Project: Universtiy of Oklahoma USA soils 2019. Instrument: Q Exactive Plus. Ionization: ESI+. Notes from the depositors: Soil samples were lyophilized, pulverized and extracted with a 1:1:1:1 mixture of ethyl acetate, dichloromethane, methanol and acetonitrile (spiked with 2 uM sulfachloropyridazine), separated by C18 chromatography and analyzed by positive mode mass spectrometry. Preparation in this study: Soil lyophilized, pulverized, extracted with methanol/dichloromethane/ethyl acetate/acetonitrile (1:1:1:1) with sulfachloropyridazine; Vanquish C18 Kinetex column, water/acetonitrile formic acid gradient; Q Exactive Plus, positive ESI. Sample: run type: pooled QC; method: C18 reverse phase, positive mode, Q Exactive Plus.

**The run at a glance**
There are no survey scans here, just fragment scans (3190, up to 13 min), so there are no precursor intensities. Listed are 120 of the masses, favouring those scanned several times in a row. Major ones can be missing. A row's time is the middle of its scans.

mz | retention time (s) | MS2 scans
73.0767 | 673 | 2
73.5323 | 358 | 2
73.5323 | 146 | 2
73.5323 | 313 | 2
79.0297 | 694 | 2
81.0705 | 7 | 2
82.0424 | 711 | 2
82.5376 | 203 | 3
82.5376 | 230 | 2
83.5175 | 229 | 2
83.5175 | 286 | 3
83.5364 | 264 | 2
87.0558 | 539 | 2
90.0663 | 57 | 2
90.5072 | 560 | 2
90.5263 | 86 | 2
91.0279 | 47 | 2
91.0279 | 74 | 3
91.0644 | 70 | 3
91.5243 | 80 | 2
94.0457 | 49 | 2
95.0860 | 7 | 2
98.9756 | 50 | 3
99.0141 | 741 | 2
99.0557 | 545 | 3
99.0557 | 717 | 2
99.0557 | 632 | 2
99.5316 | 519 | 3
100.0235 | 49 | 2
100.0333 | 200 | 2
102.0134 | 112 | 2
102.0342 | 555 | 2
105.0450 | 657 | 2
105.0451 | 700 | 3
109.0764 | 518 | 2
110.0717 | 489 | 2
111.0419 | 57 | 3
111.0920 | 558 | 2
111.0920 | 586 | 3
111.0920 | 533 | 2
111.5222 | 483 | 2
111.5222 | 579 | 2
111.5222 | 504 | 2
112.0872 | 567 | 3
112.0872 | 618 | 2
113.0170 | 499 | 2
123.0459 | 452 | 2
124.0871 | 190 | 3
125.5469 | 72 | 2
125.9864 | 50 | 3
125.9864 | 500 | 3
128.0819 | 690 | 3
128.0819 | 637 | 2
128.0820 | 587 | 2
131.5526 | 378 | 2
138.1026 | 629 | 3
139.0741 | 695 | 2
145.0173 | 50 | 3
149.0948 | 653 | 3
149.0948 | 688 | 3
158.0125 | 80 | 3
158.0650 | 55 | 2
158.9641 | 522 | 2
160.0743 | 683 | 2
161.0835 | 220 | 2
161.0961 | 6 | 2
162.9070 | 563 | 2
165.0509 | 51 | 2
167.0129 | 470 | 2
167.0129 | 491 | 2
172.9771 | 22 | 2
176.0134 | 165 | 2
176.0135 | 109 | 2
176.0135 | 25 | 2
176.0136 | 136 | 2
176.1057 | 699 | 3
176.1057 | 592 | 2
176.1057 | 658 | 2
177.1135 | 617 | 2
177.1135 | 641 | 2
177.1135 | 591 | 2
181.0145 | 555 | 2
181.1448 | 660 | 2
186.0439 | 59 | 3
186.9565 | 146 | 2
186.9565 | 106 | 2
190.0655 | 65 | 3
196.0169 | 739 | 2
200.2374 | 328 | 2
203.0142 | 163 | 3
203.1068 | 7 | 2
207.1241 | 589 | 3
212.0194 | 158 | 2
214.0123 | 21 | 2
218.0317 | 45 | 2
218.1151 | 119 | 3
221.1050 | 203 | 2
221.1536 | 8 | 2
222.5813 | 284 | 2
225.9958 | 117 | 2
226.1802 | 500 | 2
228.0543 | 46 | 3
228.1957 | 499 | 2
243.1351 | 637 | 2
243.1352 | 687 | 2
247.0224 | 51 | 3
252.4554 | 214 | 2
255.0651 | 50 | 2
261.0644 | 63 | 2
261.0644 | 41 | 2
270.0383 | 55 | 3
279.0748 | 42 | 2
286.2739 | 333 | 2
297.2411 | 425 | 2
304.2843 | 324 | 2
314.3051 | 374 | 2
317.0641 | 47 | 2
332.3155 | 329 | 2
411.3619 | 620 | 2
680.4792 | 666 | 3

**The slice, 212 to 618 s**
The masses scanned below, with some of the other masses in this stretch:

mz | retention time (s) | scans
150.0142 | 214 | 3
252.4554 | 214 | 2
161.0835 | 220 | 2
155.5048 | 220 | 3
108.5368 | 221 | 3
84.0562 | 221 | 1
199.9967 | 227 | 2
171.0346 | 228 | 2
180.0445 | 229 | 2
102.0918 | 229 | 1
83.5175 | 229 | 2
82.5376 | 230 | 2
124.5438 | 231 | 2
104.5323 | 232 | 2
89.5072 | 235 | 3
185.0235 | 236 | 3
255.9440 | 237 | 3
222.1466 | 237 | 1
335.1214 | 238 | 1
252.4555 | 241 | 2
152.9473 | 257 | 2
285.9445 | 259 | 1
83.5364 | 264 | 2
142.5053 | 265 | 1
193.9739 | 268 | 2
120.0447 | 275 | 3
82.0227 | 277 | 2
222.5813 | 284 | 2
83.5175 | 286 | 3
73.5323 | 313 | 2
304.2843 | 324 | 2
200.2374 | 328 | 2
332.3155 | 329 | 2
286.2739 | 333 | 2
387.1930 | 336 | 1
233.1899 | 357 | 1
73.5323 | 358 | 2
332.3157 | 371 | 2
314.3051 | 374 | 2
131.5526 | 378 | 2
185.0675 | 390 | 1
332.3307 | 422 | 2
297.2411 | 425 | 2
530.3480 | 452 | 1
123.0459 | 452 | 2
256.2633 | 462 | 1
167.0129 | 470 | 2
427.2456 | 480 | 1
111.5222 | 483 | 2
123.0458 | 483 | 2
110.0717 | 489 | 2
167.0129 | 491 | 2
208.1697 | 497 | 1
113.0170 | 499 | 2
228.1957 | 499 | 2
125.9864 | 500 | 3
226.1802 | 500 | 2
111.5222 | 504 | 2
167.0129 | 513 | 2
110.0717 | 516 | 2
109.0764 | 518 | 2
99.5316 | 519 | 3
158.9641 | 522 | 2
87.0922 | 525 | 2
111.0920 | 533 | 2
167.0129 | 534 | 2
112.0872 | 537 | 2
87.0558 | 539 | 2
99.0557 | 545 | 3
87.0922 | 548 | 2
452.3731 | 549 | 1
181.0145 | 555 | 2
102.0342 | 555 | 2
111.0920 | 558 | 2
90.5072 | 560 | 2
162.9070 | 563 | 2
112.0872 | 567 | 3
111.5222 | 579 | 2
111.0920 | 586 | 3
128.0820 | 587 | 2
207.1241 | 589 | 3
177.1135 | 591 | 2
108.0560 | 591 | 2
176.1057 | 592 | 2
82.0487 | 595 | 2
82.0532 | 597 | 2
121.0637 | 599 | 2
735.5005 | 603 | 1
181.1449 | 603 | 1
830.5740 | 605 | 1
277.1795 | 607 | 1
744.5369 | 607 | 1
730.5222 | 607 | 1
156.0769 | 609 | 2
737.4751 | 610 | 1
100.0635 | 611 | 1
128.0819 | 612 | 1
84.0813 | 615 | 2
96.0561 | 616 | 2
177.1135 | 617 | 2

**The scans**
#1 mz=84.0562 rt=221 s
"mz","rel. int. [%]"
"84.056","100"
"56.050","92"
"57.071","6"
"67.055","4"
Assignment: C3H6N3+; most likely C3H5N3 as [M+H]+. No structure assigned.

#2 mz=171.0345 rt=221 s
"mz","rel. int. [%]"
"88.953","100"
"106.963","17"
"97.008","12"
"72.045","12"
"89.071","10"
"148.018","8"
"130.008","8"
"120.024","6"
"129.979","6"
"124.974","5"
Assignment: Not annotated.

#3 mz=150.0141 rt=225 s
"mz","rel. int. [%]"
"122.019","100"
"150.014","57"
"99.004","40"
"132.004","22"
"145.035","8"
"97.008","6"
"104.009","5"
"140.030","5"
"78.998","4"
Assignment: Losses from the precursor: H2O to 132.004, CO to 122.019.

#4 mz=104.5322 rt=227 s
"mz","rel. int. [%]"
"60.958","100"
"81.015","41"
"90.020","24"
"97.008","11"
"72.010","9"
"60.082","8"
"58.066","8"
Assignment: No confident match or formula.

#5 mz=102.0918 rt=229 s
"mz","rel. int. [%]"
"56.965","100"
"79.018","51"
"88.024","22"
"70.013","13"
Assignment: Tentative composition C5H12NO+. Another ion of the same compound would help confirm this. Some main peaks are unassigned, so the spectrum may be mixed.

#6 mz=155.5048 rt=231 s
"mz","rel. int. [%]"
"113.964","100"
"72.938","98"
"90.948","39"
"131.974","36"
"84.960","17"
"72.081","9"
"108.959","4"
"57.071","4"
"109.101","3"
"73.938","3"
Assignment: Reads as inorganic or metal-containing ion.

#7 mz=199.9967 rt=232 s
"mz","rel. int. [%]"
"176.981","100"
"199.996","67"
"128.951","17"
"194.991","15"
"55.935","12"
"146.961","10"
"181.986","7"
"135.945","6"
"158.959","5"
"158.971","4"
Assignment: Reads as inorganic or metal-containing ion.

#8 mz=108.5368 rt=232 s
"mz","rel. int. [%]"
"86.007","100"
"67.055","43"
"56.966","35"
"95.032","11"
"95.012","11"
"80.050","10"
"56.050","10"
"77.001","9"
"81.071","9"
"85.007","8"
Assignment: Unknown.

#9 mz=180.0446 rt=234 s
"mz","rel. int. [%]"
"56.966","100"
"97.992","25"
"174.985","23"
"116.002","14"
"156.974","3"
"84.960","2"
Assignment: Probably not a sample metabolite as such: calcium adduct ion, CaC6H10N3O+.

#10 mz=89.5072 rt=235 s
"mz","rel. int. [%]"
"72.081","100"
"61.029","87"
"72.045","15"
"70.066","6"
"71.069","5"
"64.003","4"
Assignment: Not annotated.

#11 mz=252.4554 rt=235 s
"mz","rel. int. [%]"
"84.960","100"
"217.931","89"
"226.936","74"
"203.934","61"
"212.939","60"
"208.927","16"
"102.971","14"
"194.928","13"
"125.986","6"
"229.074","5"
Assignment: Reads as inorganic or metal-containing ion.

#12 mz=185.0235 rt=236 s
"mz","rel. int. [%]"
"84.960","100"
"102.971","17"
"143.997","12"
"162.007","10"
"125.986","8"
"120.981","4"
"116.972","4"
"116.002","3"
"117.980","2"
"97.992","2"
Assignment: Probably not a sample metabolite as such: calcium adduct ion, CaC5H9N2O3+.

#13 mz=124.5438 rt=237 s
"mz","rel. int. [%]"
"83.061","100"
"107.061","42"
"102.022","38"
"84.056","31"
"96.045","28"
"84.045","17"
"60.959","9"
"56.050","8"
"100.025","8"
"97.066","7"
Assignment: Unknown.

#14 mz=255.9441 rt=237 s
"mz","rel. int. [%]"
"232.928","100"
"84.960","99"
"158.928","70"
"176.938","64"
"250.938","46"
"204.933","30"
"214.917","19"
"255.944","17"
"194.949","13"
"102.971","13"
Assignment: Reads as inorganic or metal-containing ion.

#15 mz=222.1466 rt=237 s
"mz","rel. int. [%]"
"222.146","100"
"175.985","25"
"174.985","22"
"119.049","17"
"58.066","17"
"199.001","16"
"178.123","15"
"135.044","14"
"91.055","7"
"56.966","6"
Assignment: Tentative composition C11H21NNaO2+.

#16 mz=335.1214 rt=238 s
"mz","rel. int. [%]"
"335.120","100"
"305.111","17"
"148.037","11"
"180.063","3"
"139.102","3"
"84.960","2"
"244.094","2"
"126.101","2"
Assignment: Ranked ion formulas (unconfirmed): C14H20N2NaO6+ 0.13. Losses from the precursor: CH2O to 305.111.

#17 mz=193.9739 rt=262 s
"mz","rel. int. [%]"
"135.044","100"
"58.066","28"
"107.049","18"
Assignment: Not annotated.

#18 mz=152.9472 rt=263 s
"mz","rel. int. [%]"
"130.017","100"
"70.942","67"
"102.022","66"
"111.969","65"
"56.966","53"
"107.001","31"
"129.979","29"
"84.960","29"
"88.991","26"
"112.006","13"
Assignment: Unknown.

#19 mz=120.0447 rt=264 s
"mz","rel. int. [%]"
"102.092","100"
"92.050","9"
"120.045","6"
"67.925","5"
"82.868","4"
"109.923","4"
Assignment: Low-mass fragments fit 92.050 C6H6N+.

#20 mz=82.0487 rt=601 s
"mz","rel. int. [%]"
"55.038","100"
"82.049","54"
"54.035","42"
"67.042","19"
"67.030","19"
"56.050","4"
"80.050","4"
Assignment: Losses from the precursor: HCN to 55.038.

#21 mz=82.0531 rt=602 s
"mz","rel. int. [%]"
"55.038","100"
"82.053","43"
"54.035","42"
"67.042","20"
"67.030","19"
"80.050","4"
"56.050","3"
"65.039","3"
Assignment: Low-mass fragments fit 67.030 C3H3N2+, 54.035 C3H4N+.

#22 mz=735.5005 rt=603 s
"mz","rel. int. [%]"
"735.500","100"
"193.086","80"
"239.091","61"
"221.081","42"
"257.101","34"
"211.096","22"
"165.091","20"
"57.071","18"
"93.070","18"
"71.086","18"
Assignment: Low-mass fragments fit 93.070 C7H9+, 71.086 C5H11+, 57.071 C4H9+.

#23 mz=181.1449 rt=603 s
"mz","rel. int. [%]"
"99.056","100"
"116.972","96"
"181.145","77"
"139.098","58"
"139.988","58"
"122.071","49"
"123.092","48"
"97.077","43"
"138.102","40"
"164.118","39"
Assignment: Tentative composition C9H17N4+.
Fragment ions:
- m/z 97.077 C5H9N2+ (loss of C4H8N2)
- m/z 122.071 C6H8N3+ (loss of C3H9N)
- m/z 123.092 C7H11N2+ (loss of C2H6N2)
- m/z 138.102 C7H12N3+ (loss of C2H5N)
- m/z 139.098 C6H11N4+ (loss of C3H6)
- m/z 164.118 C9H14N3+ (loss of NH3)
- m/z 181.145 C9H17N4+ (precursor)

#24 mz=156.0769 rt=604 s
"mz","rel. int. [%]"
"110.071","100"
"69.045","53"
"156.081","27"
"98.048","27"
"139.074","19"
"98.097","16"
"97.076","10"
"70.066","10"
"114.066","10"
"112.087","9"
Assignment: Likely histidine, NC(Cc1c[nH]cn1)C(=O)O (C6H9N3O2, [M+H]+).
Candidates for C6H9N3O2 [M+H]+, with the chance of each:
- histidine, NC(Cc1c[nH]cn1)C(=O)O 0.76
- something else 0.24
Fragment ions:
- m/z 69.045 C3H5N2+ (loss of C3H5NO2)
- m/z 70.066 C4H8N+ (loss of C2H2N2O2)
- m/z 97.076 C5H9N2+ (loss of CHNO2)
- m/z 110.071 C5H8N3+ histidine immonium
- m/z 112.087 C5H10N3+ (loss of CO2)
- m/z 114.066 C4H8N3O+ (loss of C2H2O)
- m/z 139.074 C6H9N3O+•

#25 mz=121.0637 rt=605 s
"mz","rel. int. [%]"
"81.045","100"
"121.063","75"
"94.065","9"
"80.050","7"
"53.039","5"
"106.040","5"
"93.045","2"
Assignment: Low-mass fragments fit 81.045 C4H5N2+, 80.050 C5H6N+, 53.039 C4H5+.

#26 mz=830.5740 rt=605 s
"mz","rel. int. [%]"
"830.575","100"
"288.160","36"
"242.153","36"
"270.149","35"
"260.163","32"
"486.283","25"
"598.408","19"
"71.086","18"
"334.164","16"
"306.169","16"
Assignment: Low-mass fragments fit 71.086 C5H11+.

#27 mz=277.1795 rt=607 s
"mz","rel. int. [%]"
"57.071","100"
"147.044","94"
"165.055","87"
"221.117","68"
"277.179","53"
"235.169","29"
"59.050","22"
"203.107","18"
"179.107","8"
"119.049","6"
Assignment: [M+H]+ of C17H24O3; best candidate, uncertain: 3,5-Di-tert-butyl-4-hydroxycinnamic acid, (E)-, CC(C)(C)c1cc(C=CC(=O)O)cc(C(C)(C)C)c1O.
Candidates for C17H24O3 [M+H]+, with the chance of each:
- 3,5-Di-tert-butyl-4-hydroxycinnamic acid, (E)-, CC(C)(C)c1cc(C=CC(=O)O)cc(C(C)(C)C)c1O 0.70
- 6,8-ditert-butyl-2-hydroxy-2,3-dihydrochromen-4-one, CC(C)(C)c1cc2c(c(C(C)(C)C)c1)OC(O)CC2=O 0.04
- something else 0.26
Fragment ions:
- m/z 57.071 C4H9+
- m/z 59.050 C3H7O+
- m/z 119.049 C8H7O+ (loss of C9H18O2)
- m/z 147.044 C9H7O2+ (loss of C8H18O)
- m/z 165.055 C9H9O3+ (loss of C8H16)
- m/z 179.107 C11H15O2+ (loss of C6H10O)
- m/z 203.107 C13H15O2+ (loss of C4H10O)
- m/z 235.169 C15H23O2+ (loss of C2H2O)
- m/z 277.179 C17H25O3+ (precursor)

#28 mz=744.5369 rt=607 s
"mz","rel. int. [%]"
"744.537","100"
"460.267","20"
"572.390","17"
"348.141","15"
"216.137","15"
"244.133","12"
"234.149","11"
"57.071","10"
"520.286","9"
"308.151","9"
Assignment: Low-mass fragments fit 57.071 C4H9+.

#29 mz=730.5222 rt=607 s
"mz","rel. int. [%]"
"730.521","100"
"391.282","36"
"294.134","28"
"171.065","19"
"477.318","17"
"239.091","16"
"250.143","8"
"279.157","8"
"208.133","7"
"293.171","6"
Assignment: No confident match or formula.

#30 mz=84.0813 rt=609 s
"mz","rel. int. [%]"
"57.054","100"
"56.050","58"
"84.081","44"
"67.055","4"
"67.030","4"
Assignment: C5H10N+; most likely C5H9N as [M+H]+. No structure assigned.

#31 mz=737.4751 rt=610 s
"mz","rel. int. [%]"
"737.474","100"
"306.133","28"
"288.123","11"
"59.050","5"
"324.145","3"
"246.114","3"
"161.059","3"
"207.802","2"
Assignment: Ion formula C46H66NaO6+; adduct and structure open. Another ion of the same compound would help confirm this.

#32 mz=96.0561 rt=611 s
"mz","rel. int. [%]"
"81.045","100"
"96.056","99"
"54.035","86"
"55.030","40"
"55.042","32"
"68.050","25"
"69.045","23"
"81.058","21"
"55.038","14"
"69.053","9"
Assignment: Tentative composition C4H6N3+.
Candidates for C4H5N3 [M+H]+, with the chance of each:
- 2-aminopyrimidine, Nc1ncccn1 0.14
- something else 0.86
Fragment ions:
- m/z 54.035 C3H4N+ (loss of CH2N2)
- m/z 55.030 C2H3N2+ (loss of C2H3N)
- m/z 69.045 C3H5N2+ (loss of HCN)
- m/z 96.056 C4H6N3+ (precursor)

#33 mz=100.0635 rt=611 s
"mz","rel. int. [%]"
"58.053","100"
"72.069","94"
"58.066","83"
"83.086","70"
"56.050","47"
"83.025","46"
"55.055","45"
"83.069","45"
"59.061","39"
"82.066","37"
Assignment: Losses from the precursor: CO to 72.069, C2H2O to 58.053. Low-mass fragments fit 59.061 C2H7N2+, 58.066 C3H8N+, 56.050 C3H6N+, 55.055 C4H7+.

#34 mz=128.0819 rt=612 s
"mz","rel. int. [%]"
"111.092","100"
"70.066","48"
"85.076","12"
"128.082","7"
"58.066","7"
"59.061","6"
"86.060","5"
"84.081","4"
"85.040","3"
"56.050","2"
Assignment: Tentative composition C5H10N3O+. Some main peaks are unassigned, so the spectrum may be mixed.

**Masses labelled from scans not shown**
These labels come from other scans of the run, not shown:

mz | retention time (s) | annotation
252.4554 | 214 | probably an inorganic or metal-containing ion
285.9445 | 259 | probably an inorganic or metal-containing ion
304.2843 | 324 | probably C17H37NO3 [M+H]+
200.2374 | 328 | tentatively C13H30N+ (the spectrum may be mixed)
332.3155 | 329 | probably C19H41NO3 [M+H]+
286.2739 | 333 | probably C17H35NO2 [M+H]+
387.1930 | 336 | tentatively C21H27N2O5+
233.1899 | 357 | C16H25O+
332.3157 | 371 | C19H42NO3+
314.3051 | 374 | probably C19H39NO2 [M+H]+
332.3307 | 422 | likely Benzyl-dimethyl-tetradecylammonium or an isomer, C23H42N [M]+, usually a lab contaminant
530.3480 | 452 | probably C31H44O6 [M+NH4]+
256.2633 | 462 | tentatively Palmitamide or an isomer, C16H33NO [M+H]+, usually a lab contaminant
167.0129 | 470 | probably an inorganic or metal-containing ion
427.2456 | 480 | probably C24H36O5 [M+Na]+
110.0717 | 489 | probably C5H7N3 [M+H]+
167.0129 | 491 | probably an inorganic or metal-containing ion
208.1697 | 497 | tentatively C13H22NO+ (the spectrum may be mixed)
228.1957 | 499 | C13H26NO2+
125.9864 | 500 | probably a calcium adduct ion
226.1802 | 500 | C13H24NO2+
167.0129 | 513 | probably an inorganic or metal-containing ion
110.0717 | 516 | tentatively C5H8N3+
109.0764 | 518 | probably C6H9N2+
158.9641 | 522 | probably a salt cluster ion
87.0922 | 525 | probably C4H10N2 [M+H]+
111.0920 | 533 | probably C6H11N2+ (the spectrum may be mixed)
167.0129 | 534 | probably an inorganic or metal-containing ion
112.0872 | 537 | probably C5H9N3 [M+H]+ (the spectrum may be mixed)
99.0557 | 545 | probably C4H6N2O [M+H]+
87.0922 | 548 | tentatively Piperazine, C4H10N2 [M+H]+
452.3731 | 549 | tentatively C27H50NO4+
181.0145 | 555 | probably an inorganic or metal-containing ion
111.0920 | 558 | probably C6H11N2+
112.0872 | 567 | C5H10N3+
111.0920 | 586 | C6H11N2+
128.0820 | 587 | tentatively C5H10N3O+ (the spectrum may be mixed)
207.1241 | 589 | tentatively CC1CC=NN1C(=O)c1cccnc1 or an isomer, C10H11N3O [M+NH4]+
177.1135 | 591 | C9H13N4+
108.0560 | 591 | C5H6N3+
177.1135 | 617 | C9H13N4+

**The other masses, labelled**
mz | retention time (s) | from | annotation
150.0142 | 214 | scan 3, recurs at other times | unassigned (perhaps background, or a peak's tail)
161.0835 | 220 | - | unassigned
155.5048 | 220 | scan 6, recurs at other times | probably an inorganic or metal-containing ion (perhaps background, or a peak's tail)
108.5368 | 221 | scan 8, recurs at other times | unassigned (perhaps background, or a peak's tail)
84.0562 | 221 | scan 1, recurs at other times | probably C3H5N3 [M+H]+ (perhaps background, or a peak's tail)
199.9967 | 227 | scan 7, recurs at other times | probably an inorganic or metal-containing ion (perhaps background, or a peak's tail)
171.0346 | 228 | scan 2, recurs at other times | unassigned (perhaps background, or a peak's tail)
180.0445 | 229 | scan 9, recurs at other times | probably a calcium adduct ion (perhaps background, or a peak's tail)
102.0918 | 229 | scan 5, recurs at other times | tentatively C5H12NO+ (the spectrum may be mixed) (perhaps background, or a peak's tail)
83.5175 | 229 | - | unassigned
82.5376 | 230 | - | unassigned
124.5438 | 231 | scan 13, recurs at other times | unassigned (perhaps background, or a peak's tail)
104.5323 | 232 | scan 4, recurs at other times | unassigned (perhaps background, or a peak's tail)
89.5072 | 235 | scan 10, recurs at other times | unassigned (perhaps background, or a peak's tail)
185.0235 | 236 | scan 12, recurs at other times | probably a calcium adduct ion (perhaps background, or a peak's tail)
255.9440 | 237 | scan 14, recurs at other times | probably an inorganic or metal-containing ion (perhaps background, or a peak's tail)
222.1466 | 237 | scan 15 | tentatively C11H21NNaO2+
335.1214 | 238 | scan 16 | unassigned
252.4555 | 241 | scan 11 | probably an inorganic or metal-containing ion
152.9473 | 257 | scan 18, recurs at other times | unassigned (perhaps background, or a peak's tail)
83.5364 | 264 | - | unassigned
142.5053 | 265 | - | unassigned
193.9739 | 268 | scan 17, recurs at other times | unassigned (perhaps background, or a peak's tail)
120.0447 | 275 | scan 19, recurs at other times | unassigned (perhaps background, or a peak's tail)
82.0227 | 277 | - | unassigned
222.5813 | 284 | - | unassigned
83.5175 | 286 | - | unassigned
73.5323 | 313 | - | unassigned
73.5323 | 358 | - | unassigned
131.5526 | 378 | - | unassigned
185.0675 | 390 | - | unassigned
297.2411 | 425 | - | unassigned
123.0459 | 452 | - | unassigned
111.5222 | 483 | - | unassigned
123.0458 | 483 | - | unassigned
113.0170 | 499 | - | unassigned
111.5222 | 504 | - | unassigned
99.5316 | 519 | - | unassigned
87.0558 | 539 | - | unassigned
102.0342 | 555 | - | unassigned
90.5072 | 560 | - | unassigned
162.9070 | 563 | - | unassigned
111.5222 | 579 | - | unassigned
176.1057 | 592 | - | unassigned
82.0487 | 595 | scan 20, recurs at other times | unassigned (perhaps background, or a peak's tail)
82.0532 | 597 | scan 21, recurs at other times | unassigned (perhaps background, or a peak's tail)
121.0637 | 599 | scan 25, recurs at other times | unassigned (perhaps background, or a peak's tail)
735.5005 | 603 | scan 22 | unassigned
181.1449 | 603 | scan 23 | tentatively C9H17N4+
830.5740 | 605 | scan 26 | unassigned
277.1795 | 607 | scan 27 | tentatively 3,5-Di-tert-butyl-4-hydroxycinnamic acid, (E)-, C17H24O3 [M+H]+, usually a lab contaminant
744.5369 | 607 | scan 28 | unassigned
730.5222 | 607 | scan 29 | unassigned
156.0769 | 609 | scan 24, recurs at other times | likely histidine, C6H9N3O2 [M+H]+ (perhaps background, or a peak's tail)
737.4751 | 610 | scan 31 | probably C46H66NaO6+
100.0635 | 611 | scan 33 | unassigned
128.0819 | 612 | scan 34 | tentatively C5H10N3O+ (the spectrum may be mixed)
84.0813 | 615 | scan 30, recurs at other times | probably C5H9N [M+H]+ (perhaps background, or a peak's tail)
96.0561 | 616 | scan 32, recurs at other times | tentatively C4H6N3+ (perhaps background, or a peak's tail)